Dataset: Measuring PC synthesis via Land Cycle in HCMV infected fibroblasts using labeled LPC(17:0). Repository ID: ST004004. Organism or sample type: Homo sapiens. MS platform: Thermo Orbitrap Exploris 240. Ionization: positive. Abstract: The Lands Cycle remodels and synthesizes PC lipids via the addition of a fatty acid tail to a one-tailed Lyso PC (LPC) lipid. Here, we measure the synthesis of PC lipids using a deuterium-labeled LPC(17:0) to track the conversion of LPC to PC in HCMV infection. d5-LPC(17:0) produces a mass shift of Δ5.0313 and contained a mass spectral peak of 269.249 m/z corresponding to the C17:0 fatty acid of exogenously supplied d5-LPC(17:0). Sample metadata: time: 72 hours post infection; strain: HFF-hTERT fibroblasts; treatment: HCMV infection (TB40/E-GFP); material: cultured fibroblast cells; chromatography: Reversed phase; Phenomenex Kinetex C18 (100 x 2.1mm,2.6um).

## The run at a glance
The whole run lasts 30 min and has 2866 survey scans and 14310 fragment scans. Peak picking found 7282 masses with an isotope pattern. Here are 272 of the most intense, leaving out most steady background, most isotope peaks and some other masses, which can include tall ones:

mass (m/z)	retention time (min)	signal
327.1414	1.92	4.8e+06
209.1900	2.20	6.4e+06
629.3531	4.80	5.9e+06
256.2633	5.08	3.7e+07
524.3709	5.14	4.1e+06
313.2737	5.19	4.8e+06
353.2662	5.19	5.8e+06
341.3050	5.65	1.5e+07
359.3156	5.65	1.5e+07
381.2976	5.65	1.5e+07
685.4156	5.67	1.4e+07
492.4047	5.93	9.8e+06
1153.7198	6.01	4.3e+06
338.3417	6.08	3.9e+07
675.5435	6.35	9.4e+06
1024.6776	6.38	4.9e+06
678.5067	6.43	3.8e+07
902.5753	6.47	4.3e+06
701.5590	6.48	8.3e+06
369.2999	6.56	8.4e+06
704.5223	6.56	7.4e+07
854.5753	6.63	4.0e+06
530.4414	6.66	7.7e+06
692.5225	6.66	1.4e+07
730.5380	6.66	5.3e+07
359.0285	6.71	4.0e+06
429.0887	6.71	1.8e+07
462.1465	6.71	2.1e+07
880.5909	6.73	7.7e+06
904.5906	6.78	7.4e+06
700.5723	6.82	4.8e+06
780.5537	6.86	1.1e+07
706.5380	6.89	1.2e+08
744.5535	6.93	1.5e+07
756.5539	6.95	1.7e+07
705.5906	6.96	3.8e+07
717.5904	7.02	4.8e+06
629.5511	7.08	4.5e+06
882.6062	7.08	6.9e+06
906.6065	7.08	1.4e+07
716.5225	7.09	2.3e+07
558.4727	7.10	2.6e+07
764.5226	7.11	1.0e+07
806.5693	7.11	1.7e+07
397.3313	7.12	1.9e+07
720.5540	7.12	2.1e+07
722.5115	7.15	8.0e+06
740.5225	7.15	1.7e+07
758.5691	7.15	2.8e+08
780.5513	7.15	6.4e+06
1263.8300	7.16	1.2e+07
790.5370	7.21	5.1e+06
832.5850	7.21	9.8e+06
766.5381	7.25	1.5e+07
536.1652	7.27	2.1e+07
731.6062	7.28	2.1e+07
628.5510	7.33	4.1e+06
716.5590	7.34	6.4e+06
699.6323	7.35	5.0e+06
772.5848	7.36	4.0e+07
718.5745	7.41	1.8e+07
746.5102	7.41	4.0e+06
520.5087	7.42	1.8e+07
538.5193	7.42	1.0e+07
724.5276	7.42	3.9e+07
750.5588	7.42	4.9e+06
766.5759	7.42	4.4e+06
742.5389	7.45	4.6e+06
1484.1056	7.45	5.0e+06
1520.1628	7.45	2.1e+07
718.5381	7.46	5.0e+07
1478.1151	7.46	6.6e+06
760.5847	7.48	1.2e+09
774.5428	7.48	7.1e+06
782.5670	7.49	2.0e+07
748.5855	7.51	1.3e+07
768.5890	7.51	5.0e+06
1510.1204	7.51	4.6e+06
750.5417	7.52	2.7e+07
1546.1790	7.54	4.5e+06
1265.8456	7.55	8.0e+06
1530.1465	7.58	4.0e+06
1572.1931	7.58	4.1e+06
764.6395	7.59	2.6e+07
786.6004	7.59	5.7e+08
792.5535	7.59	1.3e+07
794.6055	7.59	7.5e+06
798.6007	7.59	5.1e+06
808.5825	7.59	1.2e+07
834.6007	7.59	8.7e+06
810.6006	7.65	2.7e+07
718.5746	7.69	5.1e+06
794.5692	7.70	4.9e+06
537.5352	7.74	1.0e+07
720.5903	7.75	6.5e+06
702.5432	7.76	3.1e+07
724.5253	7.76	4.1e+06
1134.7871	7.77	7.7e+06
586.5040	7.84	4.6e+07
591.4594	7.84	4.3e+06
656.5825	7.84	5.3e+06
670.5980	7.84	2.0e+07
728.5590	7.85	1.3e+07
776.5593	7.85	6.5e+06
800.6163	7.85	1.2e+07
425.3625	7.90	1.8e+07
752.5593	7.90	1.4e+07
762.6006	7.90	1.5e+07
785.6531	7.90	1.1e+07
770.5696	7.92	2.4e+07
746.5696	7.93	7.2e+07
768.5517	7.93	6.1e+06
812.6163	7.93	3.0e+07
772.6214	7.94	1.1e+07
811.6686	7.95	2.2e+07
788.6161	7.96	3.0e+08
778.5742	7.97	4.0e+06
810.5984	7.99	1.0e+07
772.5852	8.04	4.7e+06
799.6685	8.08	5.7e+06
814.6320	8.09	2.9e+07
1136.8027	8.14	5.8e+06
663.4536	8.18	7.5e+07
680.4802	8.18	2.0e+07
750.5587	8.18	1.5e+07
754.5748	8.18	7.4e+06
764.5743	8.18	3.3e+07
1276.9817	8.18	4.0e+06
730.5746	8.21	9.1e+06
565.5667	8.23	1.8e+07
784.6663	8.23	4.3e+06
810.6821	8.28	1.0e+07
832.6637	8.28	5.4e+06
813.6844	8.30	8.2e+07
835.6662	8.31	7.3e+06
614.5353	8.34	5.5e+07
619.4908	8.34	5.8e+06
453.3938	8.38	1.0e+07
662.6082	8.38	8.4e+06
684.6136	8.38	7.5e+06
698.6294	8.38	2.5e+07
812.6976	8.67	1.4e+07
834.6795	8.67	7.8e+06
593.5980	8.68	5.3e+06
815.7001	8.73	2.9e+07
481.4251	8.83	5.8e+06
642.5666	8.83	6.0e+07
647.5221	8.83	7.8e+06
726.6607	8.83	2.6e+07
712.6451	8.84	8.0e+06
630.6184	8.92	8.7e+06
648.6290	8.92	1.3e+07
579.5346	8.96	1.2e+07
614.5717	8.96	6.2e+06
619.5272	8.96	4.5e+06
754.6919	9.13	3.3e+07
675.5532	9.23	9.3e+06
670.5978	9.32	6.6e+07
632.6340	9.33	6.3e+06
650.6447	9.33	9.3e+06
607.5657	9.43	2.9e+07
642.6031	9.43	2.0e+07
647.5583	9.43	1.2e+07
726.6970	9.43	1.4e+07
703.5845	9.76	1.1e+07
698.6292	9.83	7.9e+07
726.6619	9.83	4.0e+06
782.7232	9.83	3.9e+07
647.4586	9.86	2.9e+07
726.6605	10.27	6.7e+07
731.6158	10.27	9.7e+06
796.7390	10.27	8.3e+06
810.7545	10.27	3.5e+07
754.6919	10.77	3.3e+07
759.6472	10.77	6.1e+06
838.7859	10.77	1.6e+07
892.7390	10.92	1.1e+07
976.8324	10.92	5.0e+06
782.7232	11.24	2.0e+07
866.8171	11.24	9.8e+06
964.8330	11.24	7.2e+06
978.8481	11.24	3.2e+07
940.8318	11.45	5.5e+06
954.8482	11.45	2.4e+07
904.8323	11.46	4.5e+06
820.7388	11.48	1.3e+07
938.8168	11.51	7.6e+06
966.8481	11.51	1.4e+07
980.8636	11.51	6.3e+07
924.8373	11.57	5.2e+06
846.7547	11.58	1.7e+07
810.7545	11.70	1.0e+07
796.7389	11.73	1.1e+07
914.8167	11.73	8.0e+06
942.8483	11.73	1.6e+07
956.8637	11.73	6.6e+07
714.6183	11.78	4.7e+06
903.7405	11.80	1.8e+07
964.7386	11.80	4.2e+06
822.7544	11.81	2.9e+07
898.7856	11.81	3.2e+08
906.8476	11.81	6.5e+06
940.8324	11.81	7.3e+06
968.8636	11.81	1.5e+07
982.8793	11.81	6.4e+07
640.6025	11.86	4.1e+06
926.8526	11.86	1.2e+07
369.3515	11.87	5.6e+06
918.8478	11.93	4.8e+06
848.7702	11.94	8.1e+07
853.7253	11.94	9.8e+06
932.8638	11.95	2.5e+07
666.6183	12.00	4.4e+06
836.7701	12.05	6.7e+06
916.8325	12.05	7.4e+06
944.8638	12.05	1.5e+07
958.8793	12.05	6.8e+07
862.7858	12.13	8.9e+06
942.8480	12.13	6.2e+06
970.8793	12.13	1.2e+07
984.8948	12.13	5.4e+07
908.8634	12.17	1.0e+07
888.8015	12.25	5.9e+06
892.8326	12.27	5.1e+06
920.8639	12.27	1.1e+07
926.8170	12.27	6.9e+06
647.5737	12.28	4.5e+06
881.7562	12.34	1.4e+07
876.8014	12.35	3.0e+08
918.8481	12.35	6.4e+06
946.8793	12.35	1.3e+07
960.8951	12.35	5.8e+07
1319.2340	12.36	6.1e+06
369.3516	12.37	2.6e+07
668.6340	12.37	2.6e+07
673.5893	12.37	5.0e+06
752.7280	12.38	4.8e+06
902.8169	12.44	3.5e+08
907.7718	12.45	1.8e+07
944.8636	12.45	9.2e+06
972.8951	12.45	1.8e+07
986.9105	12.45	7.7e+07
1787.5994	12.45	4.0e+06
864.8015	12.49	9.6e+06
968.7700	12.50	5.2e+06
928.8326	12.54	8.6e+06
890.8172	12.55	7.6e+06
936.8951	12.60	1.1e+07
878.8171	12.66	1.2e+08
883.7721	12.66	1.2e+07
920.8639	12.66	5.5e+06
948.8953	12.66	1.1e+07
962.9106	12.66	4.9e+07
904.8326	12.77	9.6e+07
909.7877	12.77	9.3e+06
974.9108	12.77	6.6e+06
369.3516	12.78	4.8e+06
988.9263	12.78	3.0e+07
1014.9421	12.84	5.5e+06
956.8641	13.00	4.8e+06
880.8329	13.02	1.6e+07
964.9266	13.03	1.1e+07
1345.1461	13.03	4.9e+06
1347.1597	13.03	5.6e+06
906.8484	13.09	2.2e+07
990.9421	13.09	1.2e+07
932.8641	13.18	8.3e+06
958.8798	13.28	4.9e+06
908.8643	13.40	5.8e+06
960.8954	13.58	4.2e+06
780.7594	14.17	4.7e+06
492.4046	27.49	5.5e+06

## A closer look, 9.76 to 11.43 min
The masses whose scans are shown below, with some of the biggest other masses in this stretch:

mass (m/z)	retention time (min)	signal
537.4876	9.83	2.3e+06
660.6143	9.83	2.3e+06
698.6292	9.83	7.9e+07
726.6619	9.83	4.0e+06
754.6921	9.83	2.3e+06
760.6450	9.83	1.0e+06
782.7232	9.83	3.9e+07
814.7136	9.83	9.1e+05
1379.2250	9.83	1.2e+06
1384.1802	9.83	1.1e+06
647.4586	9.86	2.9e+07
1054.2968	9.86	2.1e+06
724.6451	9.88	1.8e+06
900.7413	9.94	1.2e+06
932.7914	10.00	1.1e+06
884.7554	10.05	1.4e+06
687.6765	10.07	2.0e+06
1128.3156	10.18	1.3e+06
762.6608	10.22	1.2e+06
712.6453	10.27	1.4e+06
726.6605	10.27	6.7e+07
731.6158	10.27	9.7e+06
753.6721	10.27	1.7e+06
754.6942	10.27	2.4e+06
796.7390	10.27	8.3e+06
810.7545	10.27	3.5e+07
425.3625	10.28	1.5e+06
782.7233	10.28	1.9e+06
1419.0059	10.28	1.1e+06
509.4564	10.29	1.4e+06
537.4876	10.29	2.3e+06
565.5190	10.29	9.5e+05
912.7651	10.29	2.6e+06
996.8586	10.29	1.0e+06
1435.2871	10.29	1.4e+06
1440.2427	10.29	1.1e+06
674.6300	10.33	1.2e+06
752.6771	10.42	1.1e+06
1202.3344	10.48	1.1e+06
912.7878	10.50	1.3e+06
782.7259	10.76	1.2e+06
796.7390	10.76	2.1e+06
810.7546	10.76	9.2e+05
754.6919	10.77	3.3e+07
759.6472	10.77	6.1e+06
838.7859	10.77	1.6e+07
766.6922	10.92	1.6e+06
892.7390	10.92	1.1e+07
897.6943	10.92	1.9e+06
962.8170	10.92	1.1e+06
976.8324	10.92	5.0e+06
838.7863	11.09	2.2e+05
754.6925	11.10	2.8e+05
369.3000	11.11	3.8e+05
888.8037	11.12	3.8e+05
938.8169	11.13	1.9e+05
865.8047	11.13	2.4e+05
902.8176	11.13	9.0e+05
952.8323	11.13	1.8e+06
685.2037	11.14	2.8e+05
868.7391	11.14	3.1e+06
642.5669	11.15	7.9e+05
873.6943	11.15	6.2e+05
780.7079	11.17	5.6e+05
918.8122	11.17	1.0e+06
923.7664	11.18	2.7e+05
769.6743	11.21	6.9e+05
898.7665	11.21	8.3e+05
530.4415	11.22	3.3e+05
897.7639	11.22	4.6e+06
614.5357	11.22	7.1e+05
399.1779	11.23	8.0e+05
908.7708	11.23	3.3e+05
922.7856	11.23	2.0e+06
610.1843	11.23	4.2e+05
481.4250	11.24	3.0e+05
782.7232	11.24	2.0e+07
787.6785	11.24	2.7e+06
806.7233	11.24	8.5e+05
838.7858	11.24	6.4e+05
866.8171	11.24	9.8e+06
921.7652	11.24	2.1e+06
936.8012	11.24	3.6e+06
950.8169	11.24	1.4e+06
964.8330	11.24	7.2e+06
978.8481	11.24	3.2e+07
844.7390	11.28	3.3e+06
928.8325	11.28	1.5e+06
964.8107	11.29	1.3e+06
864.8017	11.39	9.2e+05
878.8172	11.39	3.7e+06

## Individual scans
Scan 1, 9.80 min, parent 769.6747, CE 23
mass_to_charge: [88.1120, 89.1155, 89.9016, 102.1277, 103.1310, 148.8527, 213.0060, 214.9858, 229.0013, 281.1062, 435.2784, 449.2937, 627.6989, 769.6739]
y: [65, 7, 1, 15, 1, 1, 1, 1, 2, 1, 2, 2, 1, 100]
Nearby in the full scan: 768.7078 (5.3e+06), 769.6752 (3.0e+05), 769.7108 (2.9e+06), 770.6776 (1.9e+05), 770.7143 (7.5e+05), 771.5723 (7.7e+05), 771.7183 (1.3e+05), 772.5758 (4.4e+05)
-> No confident match or formula. The spectrum may be mixed.

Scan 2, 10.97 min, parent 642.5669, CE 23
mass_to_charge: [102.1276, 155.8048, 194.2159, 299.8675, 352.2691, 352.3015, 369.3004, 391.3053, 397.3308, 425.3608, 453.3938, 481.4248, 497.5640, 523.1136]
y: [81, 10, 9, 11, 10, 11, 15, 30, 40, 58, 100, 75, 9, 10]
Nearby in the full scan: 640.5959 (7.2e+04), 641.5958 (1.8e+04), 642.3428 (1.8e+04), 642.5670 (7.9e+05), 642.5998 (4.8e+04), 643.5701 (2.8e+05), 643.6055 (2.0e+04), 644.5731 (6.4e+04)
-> The ion is C38H76NO6+. Estimated probability 1.00. Likely class: Glycerolipids.
Peaks:
- 481.4248 = C30H57O4+ (loss of C8H19NO2)
- 453.3938 = C28H53O4+ (loss of C10H23NO2)
- 397.3308 = C24H45O4+
- 391.3053 = C21H43O6+
- 369.3004 = C22H41O4+
- 352.2691 = C17H38NO6+

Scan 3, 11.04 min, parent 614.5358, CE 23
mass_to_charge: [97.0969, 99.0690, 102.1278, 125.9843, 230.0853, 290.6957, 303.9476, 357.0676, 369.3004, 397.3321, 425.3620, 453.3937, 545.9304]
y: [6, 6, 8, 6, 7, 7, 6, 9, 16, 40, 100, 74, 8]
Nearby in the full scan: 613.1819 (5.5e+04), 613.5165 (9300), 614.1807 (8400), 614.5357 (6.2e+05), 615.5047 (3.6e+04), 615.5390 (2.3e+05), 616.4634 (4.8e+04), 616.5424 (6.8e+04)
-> The ion is C36H72NO6+. Estimated probability 1.00. Likely class: Glycerolipids.
Peaks:
- 453.3937 = C28H53O4+ (loss of C8H19NO2)
- 425.3620 = C26H49O4+ (loss of C10H23NO2)
- 397.3321 = C24H45O4+
- 369.3004 = C22H41O4+

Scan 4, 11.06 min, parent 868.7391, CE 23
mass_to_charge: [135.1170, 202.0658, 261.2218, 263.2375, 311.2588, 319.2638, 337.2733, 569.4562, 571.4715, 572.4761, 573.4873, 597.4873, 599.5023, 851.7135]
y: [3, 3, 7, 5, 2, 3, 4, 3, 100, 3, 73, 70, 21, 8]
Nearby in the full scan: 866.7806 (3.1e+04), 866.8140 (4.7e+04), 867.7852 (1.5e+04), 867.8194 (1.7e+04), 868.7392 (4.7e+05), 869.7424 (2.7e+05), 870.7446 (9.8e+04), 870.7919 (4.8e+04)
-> Lipid: TG 52:6 (C55H94O6, [M+NH4]+). Only the total of carbons and double bonds is known.
Peaks:
- 851.7135 = C55H95O6+ (loss of NH3)
- 599.5023 = C39H67O4+
- 597.4873 = C39H65O4+
- 573.4873 = C37H65O4+
- 571.4715 = C37H63O4+
- 263.2375 = C18H31O+
- 261.2218 = C18H29O+

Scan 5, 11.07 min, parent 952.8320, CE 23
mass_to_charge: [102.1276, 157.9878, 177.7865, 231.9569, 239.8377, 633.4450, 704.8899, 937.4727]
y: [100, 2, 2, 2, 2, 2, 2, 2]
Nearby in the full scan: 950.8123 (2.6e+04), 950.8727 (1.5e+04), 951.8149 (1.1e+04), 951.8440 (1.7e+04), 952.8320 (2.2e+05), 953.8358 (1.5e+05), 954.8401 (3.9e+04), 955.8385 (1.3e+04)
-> Tentative composition C61H110NO6+. Estimated probability 0.74.

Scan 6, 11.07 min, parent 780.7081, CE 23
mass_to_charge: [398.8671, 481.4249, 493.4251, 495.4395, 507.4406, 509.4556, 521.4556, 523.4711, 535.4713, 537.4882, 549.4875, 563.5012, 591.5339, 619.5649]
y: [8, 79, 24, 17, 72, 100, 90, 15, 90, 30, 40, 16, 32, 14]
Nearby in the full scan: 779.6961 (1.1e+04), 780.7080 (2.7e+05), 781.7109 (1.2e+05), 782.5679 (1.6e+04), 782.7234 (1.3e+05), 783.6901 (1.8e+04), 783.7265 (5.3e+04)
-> C48H94NO6+; most likely C48H90O6 as [M+NH4]+. No structure assigned. Estimated probability 0.98. Likely class: Glycerolipids.
Peaks:
- 619.5649 = C40H75O4+ (loss of C8H19NO2)
- 591.5339 = C38H71O4+ (loss of C10H23NO2)
- 549.4875 = C35H65O4+
- 537.4882 = C34H65O4+
- 535.4713 = C34H63O4+
- 523.4711 = C33H63O4+
- 521.4556 = C33H61O4+
- 509.4556 = C32H61O4+
- 507.4406 = C32H59O4+
- 495.4395 = C31H59O4+
- 493.4251 = C31H57O4+
- 481.4249 = C30H57O4+

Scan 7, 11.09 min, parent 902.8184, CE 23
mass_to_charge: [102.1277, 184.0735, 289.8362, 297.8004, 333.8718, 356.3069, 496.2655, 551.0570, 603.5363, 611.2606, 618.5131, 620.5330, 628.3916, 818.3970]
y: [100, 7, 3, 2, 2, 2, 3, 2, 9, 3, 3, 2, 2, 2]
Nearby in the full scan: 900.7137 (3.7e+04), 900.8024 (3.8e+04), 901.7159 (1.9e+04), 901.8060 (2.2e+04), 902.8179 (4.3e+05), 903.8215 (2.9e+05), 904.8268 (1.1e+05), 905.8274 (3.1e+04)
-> The ion is C57H108NO6+. Estimated probability 0.99. Likely class: Glycerolipids.

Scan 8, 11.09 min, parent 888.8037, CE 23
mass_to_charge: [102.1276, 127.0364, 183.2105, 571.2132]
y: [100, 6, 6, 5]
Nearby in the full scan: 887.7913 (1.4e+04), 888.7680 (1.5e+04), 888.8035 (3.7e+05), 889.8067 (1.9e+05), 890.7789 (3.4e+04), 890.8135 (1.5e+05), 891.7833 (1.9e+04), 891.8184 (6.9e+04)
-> Tentative composition C56H106NO6+. This scan alone may not settle the call. Estimated probability 0.77.
Peaks:
- 183.2105 = C13H27+

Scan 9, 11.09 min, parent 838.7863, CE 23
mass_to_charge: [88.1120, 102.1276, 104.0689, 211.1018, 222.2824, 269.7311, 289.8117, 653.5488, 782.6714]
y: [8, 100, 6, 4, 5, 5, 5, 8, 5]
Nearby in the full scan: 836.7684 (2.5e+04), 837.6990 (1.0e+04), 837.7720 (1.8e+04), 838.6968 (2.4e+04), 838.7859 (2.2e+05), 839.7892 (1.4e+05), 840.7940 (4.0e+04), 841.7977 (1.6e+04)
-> Tentative composition C52H104NO6+. Estimated probability 0.85.

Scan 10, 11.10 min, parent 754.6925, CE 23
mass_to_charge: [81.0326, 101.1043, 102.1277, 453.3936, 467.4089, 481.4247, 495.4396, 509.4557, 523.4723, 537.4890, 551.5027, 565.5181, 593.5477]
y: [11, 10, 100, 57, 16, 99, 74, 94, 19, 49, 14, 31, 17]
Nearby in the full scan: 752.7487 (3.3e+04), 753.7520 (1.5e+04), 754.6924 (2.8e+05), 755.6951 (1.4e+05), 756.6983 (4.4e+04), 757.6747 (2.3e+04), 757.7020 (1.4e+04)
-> The ion is C46H92NO6+. Estimated probability 1.00. Likely class: Glycerolipids.
Peaks:
- 565.5181 = C36H69O4+ (loss of C10H23NO2)
- 551.5027 = C35H67O4+
- 537.4890 = C34H65O4+
- 523.4723 = C33H63O4+
- 509.4557 = C32H61O4+
- 495.4396 = C31H59O4+
- 481.4247 = C30H57O4+
- 467.4089 = C29H55O4+
- 453.3936 = C28H53O4+
- 81.0326 = C5H5O+

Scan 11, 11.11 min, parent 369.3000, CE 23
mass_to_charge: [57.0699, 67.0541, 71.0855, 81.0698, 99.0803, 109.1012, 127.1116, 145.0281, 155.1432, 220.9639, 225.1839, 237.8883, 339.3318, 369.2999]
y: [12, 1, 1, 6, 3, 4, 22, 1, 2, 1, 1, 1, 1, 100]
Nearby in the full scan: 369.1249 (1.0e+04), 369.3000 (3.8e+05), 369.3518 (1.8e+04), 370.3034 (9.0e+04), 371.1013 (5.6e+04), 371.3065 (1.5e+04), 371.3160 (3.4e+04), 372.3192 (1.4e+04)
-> The ion is C22H41O4+. Estimated probability 1.00. Likely class: Fatty Acyls. May be an in-source fragment.
Peaks:
- 369.2999 = precursor
- 225.1839 = C14H25O2+ (loss of C8H16O2)
- 155.1432 = C10H19O+
- 127.1116 = C8H15O+
- 109.1012 = C8H13+
- 99.0803 = C6H11O+
- 81.0698 = C6H9+
- 71.0855 = C5H11+
- 67.0541 = C5H7+
- 57.0699 = C4H9+

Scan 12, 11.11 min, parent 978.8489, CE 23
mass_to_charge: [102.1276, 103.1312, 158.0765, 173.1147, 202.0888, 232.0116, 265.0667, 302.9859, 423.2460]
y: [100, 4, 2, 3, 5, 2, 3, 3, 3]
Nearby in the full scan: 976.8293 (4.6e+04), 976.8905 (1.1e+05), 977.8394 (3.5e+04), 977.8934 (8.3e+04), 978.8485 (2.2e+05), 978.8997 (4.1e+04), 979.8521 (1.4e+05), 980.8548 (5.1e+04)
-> Tentative composition C63H112NO6+. This scan alone may not settle the call. Estimated probability 0.82.

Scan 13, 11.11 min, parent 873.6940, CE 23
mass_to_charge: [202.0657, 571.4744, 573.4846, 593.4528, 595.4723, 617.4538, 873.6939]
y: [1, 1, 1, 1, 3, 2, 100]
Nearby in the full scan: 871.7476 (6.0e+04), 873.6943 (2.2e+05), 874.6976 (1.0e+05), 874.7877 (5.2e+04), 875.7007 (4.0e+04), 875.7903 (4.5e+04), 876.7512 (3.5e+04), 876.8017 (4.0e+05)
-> Elutes with scan 4, and the two masses fit one molecule, C55H94O6, as [M+NH4]+ there and [M+Na]+ here. So this ion is probably C55H94NaO6+.
Peaks:
- 873.6939 = precursor
- 617.4538 = C39H62NaO4+
- 595.4723 = C39H63O4+
- 593.4528 = C37H62NaO4+
- 573.4846 = C35H66NaO4+

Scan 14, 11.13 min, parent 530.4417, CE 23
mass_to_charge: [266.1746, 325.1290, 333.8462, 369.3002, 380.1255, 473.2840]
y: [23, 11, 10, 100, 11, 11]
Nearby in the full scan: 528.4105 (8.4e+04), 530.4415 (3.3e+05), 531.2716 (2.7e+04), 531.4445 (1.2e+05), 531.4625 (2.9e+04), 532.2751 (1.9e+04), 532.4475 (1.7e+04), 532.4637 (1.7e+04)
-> Tentative composition C30H60NO6+. Estimated probability 0.80.
Peaks:
- 369.3002 = C22H41O4+ (loss of C8H19NO2)
- 266.1746 = C15H24NO3+

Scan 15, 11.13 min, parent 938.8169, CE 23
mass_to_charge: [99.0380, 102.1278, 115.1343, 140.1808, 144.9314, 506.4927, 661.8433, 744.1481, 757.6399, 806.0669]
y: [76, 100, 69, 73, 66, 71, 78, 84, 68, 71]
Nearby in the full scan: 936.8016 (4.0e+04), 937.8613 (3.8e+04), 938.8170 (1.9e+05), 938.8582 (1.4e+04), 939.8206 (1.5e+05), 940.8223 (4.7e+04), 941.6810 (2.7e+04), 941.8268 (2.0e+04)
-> Tentative composition C60H108NO6+.

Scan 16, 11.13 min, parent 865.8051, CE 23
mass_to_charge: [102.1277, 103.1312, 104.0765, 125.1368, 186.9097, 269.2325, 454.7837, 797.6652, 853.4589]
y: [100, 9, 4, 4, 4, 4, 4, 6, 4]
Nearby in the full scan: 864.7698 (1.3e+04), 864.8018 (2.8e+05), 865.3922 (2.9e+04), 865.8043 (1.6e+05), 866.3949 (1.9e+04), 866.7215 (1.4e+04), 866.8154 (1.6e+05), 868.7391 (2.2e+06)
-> The ion is C54H106NO6+. The selected precursor is its M+1 isotope peak. Estimated probability 0.95.

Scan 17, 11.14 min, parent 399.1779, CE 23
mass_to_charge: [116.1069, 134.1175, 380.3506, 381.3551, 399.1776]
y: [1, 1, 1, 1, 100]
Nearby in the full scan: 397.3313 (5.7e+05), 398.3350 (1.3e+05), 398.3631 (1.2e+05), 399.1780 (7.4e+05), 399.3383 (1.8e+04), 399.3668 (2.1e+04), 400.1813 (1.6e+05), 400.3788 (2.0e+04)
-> Tentative composition C21H28NaO6+. This ion alone may not settle the call.

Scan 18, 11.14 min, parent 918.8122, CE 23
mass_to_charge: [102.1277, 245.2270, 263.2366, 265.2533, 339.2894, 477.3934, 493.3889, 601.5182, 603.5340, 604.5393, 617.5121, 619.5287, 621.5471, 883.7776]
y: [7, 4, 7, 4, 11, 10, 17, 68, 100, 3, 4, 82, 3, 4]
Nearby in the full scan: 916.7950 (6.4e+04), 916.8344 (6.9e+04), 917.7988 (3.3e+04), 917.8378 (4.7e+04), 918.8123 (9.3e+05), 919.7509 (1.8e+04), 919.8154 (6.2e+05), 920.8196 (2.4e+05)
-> The ion is C57H108NO7+. Estimated probability 0.99. Likely class: Glycerolipids.
Peaks:
- 619.5287 = C39H71O5+
- 617.5121 = C39H69O5+
- 603.5340 = C39H71O4+
- 601.5182 = C39H69O4+
- 493.3889 = C30H53O5+
- 477.3934 = C30H53O4+
- 339.2894 = C21H39O3+
- 265.2533 = C18H33O+
- 263.2366 = C18H31O+

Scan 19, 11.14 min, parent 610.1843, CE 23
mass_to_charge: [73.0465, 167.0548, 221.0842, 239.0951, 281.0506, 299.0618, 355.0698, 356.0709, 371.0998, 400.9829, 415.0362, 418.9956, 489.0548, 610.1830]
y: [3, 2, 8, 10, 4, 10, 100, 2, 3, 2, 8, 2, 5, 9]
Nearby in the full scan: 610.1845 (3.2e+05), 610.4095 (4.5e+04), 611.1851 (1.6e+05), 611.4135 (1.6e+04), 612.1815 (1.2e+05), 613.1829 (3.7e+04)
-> Reads as siloxane background ion. Estimated probability 0.95.

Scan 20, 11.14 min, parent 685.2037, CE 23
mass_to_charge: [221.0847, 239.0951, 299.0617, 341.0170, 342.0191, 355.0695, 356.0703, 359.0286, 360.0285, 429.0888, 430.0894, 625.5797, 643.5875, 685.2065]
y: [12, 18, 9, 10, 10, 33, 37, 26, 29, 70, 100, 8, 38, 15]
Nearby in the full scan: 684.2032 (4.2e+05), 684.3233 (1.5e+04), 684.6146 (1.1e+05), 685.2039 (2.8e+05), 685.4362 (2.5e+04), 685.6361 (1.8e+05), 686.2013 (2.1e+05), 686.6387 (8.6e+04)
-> Reads as siloxane background ion. This scan alone may not settle the call. Estimated probability 0.93. The spectrum may be mixed.

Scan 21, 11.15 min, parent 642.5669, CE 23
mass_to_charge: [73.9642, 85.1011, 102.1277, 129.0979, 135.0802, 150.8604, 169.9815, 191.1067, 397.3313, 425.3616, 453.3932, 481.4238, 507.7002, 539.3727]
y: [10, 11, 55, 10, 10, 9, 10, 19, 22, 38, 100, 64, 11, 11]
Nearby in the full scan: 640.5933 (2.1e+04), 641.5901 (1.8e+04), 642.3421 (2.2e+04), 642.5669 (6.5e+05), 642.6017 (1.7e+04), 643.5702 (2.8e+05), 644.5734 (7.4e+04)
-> The ion is C38H76NO6+. Estimated probability 1.00. Likely class: Glycerolipids.
Peaks:
- 481.4238 = C30H57O4+ (loss of C8H19NO2)
- 453.3932 = C28H53O4+ (loss of C10H23NO2)
- 425.3616 = C26H49O4+
- 397.3313 = C24H45O4+
- 191.1067 = C12H15O2+
- 135.0802 = C9H11O+
- 85.1011 = C6H13+

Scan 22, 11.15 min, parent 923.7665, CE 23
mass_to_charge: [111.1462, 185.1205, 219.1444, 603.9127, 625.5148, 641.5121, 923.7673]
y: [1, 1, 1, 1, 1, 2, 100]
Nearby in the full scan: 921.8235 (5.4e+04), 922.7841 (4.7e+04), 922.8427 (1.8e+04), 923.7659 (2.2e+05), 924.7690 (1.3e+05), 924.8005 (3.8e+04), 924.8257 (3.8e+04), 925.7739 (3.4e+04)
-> Tentative composition C57H104NaO7+.
Peaks:
- 923.7673 = precursor
- 625.5148 = C39H70NaO4+

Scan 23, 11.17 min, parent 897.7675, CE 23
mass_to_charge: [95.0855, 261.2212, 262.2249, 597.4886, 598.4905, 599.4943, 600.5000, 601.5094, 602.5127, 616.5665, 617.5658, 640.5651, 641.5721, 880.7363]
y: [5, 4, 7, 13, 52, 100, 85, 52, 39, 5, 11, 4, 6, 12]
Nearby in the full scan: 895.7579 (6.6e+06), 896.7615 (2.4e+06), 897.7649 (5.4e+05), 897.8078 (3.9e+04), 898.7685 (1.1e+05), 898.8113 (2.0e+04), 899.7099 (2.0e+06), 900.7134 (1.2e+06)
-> Tentative composition C56H101N2O6+. This ion alone may not settle the call. Estimated probability 0.68.
Peaks:
- 880.7363 = C56H98NO6+ (loss of NH3)
- 641.5721 = C39H77O6+
- 617.5658 = C44H73O+
- 616.5665 = C40H74NO3+
- 602.5127 = C38H68NO4+
- 600.5000 = C38H66NO4+
- 597.4886 = C39H65O4+
- 261.2212 = C18H29O+
- 95.0855 = C7H11+

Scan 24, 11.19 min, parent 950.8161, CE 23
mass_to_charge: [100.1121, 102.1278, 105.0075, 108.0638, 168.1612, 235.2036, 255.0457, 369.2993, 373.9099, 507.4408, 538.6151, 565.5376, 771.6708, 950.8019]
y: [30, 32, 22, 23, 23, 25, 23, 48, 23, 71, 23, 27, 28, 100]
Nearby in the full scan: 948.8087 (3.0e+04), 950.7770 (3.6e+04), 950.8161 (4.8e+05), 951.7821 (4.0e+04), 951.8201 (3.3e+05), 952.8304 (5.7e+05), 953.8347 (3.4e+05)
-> Tentative composition C61H108NO6+.

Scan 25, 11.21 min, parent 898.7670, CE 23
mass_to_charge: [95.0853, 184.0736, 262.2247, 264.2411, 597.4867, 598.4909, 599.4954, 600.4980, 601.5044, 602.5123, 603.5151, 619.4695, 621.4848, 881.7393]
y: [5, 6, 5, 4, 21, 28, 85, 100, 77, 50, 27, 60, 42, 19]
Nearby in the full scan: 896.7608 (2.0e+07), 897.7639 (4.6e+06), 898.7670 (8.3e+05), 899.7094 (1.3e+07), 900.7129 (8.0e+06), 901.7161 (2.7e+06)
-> Precursor loses NH3 to 881.7393.

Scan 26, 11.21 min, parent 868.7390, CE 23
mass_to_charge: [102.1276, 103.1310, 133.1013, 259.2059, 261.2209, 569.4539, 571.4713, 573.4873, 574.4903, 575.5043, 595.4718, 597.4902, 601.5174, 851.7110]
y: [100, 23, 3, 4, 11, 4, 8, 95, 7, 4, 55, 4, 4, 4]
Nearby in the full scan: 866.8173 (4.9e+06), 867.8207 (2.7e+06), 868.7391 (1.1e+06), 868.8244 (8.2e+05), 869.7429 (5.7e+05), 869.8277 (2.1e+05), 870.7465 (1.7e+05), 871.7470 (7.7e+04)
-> The ion is C55H98NO6+. Estimated probability 0.95. Likely class: Glycerolipids.
Peaks:
- 601.5174 = C39H69O4+
- 595.4718 = C39H63O4+
- 575.5043 = C37H67O4+
- 573.4873 = C37H65O4+
- 571.4713 = C37H63O4+
- 261.2209 = C18H29O+

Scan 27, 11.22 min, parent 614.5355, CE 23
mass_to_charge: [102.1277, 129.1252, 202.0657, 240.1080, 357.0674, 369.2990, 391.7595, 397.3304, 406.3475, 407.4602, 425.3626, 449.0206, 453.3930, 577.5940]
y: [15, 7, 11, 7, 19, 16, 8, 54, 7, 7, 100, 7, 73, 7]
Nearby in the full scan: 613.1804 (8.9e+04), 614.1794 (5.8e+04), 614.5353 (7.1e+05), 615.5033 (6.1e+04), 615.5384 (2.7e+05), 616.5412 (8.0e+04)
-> C36H72NO6+; most likely C36H68O6 as [M+NH4]+. No structure assigned. Estimated probability 0.96. Likely class: Glycerolipids.
Peaks:
- 453.3930 = C28H53O4+ (loss of C8H19NO2)
- 425.3626 = C26H49O4+ (loss of C10H23NO2)
- 407.4602 = C29H59+
- 397.3304 = C24H45O4+
- 369.2990 = C22H41O4+

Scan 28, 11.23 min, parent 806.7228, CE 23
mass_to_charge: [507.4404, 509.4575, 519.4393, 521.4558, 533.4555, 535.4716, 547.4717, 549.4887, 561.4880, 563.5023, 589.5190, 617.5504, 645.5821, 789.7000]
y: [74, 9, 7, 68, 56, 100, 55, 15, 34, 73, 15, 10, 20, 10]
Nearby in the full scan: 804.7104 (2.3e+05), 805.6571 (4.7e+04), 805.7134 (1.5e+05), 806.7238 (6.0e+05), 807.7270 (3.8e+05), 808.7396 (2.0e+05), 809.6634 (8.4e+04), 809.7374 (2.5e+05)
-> Level 3: TG 47:2 | C50H92O6 | [M+NH4]+. Sum composition; the individual chains are not resolved.
Peaks:
- 645.5821 = C42H77O4+ (loss of C8H19NO2)
- 617.5504 = C40H73O4+ (loss of C10H23NO2)
- 589.5190 = C38H69O4+
- 563.5023 = C36H67O4+
- 561.4880 = C36H65O4+
- 549.4887 = C35H65O4+
- 547.4717 = C35H63O4+
- 535.4716 = C34H63O4+
- 533.4555 = C34H61O4+
- 521.4558 = C33H61O4+
- 519.4393 = C33H59O4+
- 509.4575 = C32H61O4+
- 507.4404 = C32H59O4+

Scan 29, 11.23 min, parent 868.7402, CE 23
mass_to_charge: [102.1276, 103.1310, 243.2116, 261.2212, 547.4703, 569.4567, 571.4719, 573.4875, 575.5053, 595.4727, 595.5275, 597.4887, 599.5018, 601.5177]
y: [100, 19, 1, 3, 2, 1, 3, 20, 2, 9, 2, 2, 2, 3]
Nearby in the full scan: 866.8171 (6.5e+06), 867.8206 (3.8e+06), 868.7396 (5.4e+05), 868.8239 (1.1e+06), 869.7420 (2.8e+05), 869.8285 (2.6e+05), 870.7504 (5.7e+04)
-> The ion is C55H98NO6+. Estimated probability 0.95. Likely class: Glycerolipids.
Peaks:
- 595.4727 = C39H63O4+
- 573.4875 = C37H65O4+

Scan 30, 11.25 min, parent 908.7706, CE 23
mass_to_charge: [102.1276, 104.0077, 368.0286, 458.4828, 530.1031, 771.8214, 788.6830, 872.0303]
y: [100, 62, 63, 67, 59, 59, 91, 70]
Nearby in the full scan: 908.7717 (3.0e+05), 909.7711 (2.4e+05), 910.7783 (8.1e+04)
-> Tentative composition C58H102NO6+.

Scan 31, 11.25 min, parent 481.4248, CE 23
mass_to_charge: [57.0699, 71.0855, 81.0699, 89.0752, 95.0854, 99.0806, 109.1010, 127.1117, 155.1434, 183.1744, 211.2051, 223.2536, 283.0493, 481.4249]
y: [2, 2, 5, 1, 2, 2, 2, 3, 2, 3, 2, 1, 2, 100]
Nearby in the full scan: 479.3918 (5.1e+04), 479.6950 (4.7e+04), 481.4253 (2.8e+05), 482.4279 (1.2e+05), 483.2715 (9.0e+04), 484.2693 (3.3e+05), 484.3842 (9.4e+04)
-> The ion is C30H57O4+. Estimated probability 0.99. Likely class: Glycerolipids. May be an in-source fragment.
Peaks:
- 481.4249 = precursor
- 211.2051 = C14H27O+
- 183.1744 = C12H23O+
- 155.1434 = C10H19O+
- 127.1117 = C8H15O+
- 109.1010 = C8H13+
- 99.0806 = C6H11O+
- 95.0854 = C7H11+
- 81.0699 = C6H9+
- 71.0855 = C5H11+
- 57.0699 = C4H9+

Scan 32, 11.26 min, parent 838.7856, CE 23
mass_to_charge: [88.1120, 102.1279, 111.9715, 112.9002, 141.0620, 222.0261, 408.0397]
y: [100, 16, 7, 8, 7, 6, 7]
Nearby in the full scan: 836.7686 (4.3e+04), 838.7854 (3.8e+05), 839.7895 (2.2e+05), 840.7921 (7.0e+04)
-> The ion is C52H104NO6+. Estimated probability 0.91.

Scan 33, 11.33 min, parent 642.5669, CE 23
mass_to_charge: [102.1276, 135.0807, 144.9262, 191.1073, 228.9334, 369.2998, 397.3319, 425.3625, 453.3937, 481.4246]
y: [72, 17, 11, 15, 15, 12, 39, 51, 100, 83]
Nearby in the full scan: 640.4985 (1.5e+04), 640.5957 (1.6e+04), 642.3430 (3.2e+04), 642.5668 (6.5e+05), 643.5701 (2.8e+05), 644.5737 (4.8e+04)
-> The ion is C38H76NO6+. Estimated probability 1.00. Likely class: Glycerolipids.
Peaks:
- 481.4246 = C30H57O4+ (loss of C8H19NO2)
- 453.3937 = C28H53O4+ (loss of C10H23NO2)
- 425.3625 = C26H49O4+
- 397.3319 = C24H45O4+
- 369.2998 = C22H41O4+
- 191.1073 = C12H15O2+
- 135.0807 = C9H11O+

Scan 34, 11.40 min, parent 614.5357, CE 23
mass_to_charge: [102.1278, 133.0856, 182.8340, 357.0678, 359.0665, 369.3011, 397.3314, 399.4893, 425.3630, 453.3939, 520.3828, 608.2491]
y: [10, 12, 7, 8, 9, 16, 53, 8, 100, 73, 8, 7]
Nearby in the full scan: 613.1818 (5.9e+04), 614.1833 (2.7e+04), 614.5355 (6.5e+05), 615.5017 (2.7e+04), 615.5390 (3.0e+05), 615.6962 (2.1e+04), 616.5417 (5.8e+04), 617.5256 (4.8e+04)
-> The ion is C36H72NO6+. Estimated probability 1.00. Likely class: Glycerolipids.
Peaks:
- 453.3939 = C28H53O4+ (loss of C8H19NO2)
- 425.3630 = C26H49O4+ (loss of C10H23NO2)
- 397.3314 = C24H45O4+

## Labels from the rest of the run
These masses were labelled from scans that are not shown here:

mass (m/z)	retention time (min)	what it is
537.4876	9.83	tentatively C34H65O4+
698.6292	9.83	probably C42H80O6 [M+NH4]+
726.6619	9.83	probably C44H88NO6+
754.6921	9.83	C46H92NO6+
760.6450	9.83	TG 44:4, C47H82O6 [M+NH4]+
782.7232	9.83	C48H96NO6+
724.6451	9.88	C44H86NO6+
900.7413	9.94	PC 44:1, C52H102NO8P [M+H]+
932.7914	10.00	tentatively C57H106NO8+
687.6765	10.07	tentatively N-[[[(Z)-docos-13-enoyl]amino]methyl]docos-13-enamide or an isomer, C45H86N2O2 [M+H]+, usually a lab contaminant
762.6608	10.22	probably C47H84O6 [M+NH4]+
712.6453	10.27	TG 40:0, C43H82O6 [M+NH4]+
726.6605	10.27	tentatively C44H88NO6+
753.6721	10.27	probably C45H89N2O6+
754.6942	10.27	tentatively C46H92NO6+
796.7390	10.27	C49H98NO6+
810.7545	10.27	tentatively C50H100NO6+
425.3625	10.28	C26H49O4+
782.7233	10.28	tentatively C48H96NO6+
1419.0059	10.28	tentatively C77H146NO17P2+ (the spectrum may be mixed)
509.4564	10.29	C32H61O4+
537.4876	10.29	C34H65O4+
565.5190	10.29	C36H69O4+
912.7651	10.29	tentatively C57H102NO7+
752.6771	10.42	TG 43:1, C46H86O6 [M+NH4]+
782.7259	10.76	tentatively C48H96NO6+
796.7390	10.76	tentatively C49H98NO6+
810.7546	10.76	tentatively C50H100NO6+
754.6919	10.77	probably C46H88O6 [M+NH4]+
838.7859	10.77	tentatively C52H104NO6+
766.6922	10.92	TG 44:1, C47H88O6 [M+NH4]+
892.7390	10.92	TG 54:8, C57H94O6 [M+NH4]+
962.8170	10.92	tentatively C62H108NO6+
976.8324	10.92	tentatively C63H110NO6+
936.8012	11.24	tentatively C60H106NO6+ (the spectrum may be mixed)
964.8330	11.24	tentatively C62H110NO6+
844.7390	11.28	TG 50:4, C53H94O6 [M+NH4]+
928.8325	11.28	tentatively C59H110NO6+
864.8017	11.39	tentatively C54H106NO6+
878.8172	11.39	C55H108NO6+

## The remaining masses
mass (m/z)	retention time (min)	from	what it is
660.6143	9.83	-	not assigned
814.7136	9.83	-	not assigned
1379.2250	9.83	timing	probably [2M+NH4]+ of the molecule that gives 698.6292 (C42H80O6)
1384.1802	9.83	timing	probably [2M+Na]+ of the molecule that gives 698.6292 (C42H80O6)
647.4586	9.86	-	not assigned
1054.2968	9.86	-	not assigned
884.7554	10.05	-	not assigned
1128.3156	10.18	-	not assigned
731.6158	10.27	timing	probably [M+Na]+ of the molecule that gives 726.6605 (tentatively C44H84O6)
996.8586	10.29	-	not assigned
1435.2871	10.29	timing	probably [2M+NH4]+ of the molecule that gives 726.6605 (tentatively C44H84O6)
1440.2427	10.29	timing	probably [2M+Na]+ of the molecule that gives 726.6605 (tentatively C44H84O6)
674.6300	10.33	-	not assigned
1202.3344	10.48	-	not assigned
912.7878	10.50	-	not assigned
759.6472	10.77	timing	probably [M+Na]+ of the molecule that gives 754.6919 (C46H88O6)
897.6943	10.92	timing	probably [M+Na]+ of the molecule that gives 892.7390 (TG 54:8)
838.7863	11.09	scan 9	tentatively C52H104NO6+
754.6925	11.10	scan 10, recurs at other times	C46H92NO6+ (perhaps background, or a peak's tail)
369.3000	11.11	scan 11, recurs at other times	C22H41O4+ (perhaps background, or a peak's tail)
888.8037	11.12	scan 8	tentatively C56H106NO6+
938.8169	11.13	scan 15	tentatively C60H108NO6+
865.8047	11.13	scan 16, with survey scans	probably an isotope peak of 864.8016
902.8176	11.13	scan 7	C57H108NO6+
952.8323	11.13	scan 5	tentatively C61H110NO6+
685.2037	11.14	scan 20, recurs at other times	probably a siloxane background ion (perhaps background, or a peak's tail)
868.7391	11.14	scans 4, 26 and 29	TG 52:6, C55H94O6 [M+NH4]+
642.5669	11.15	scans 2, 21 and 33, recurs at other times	C38H76NO6+ (perhaps background, or a peak's tail)
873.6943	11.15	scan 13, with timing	probably [M+Na]+ of the molecule that gives 868.7391 (TG 52:6)
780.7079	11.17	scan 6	probably C48H90O6 [M+NH4]+
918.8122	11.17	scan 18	C57H108NO7+
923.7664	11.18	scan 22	tentatively C57H104NaO7+
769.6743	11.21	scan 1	not assigned
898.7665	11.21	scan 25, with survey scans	probably an isotope peak of 894.7544
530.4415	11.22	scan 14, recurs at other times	tentatively C30H60NO6+ (perhaps background, or a peak's tail)
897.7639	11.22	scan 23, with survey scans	probably an isotope peak of 894.7544, and not the ion that its scan alone suggests
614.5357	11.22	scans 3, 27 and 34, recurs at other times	probably C36H68O6 [M+NH4]+ (perhaps background, or a peak's tail)
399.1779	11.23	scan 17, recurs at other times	tentatively C21H28NaO6+ (perhaps background, or a peak's tail)
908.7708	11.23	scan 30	tentatively C58H102NO6+
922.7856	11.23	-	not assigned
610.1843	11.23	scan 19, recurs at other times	probably a siloxane background ion (perhaps background, or a peak's tail)
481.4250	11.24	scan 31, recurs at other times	C30H57O4+ (perhaps background, or a peak's tail)
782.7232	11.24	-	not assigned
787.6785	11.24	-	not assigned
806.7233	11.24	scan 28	TG 47:2, C50H92O6 [M+NH4]+
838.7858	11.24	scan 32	C52H104NO6+
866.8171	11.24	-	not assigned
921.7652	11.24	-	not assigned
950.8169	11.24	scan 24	tentatively C61H108NO6+
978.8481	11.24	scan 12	tentatively C63H112NO6+
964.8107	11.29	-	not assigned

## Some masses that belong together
- At 9.83 min, 3 masses probably come from one molecule, C42H80O6: 698.6292 [M+NH4]+, 1384.1802 [2M+Na]+ and 1379.2250 [2M+NH4]+.
- At 10.27 min, 4 masses probably come from one molecule, C44H84O6: 726.6605 [M+NH4]+, 731.6158 [M+Na]+, 1440.2427 [2M+Na]+ and 1435.2871 [2M+NH4]+.
- At 10.77 min, 2 masses probably come from one molecule, C46H88O6: 754.6919 [M+NH4]+ and 759.6472 [M+Na]+.
- At 10.92 min, 2 masses probably come from one molecule, TG 54:8 (C57H94O6): 892.7390 [M+NH4]+ and 897.6943 [M+Na]+.
- At 11.14 min, 2 masses probably come from one molecule, TG 52:6 (C55H94O6): 868.7391 [M+NH4]+ and 873.6943 [M+Na]+.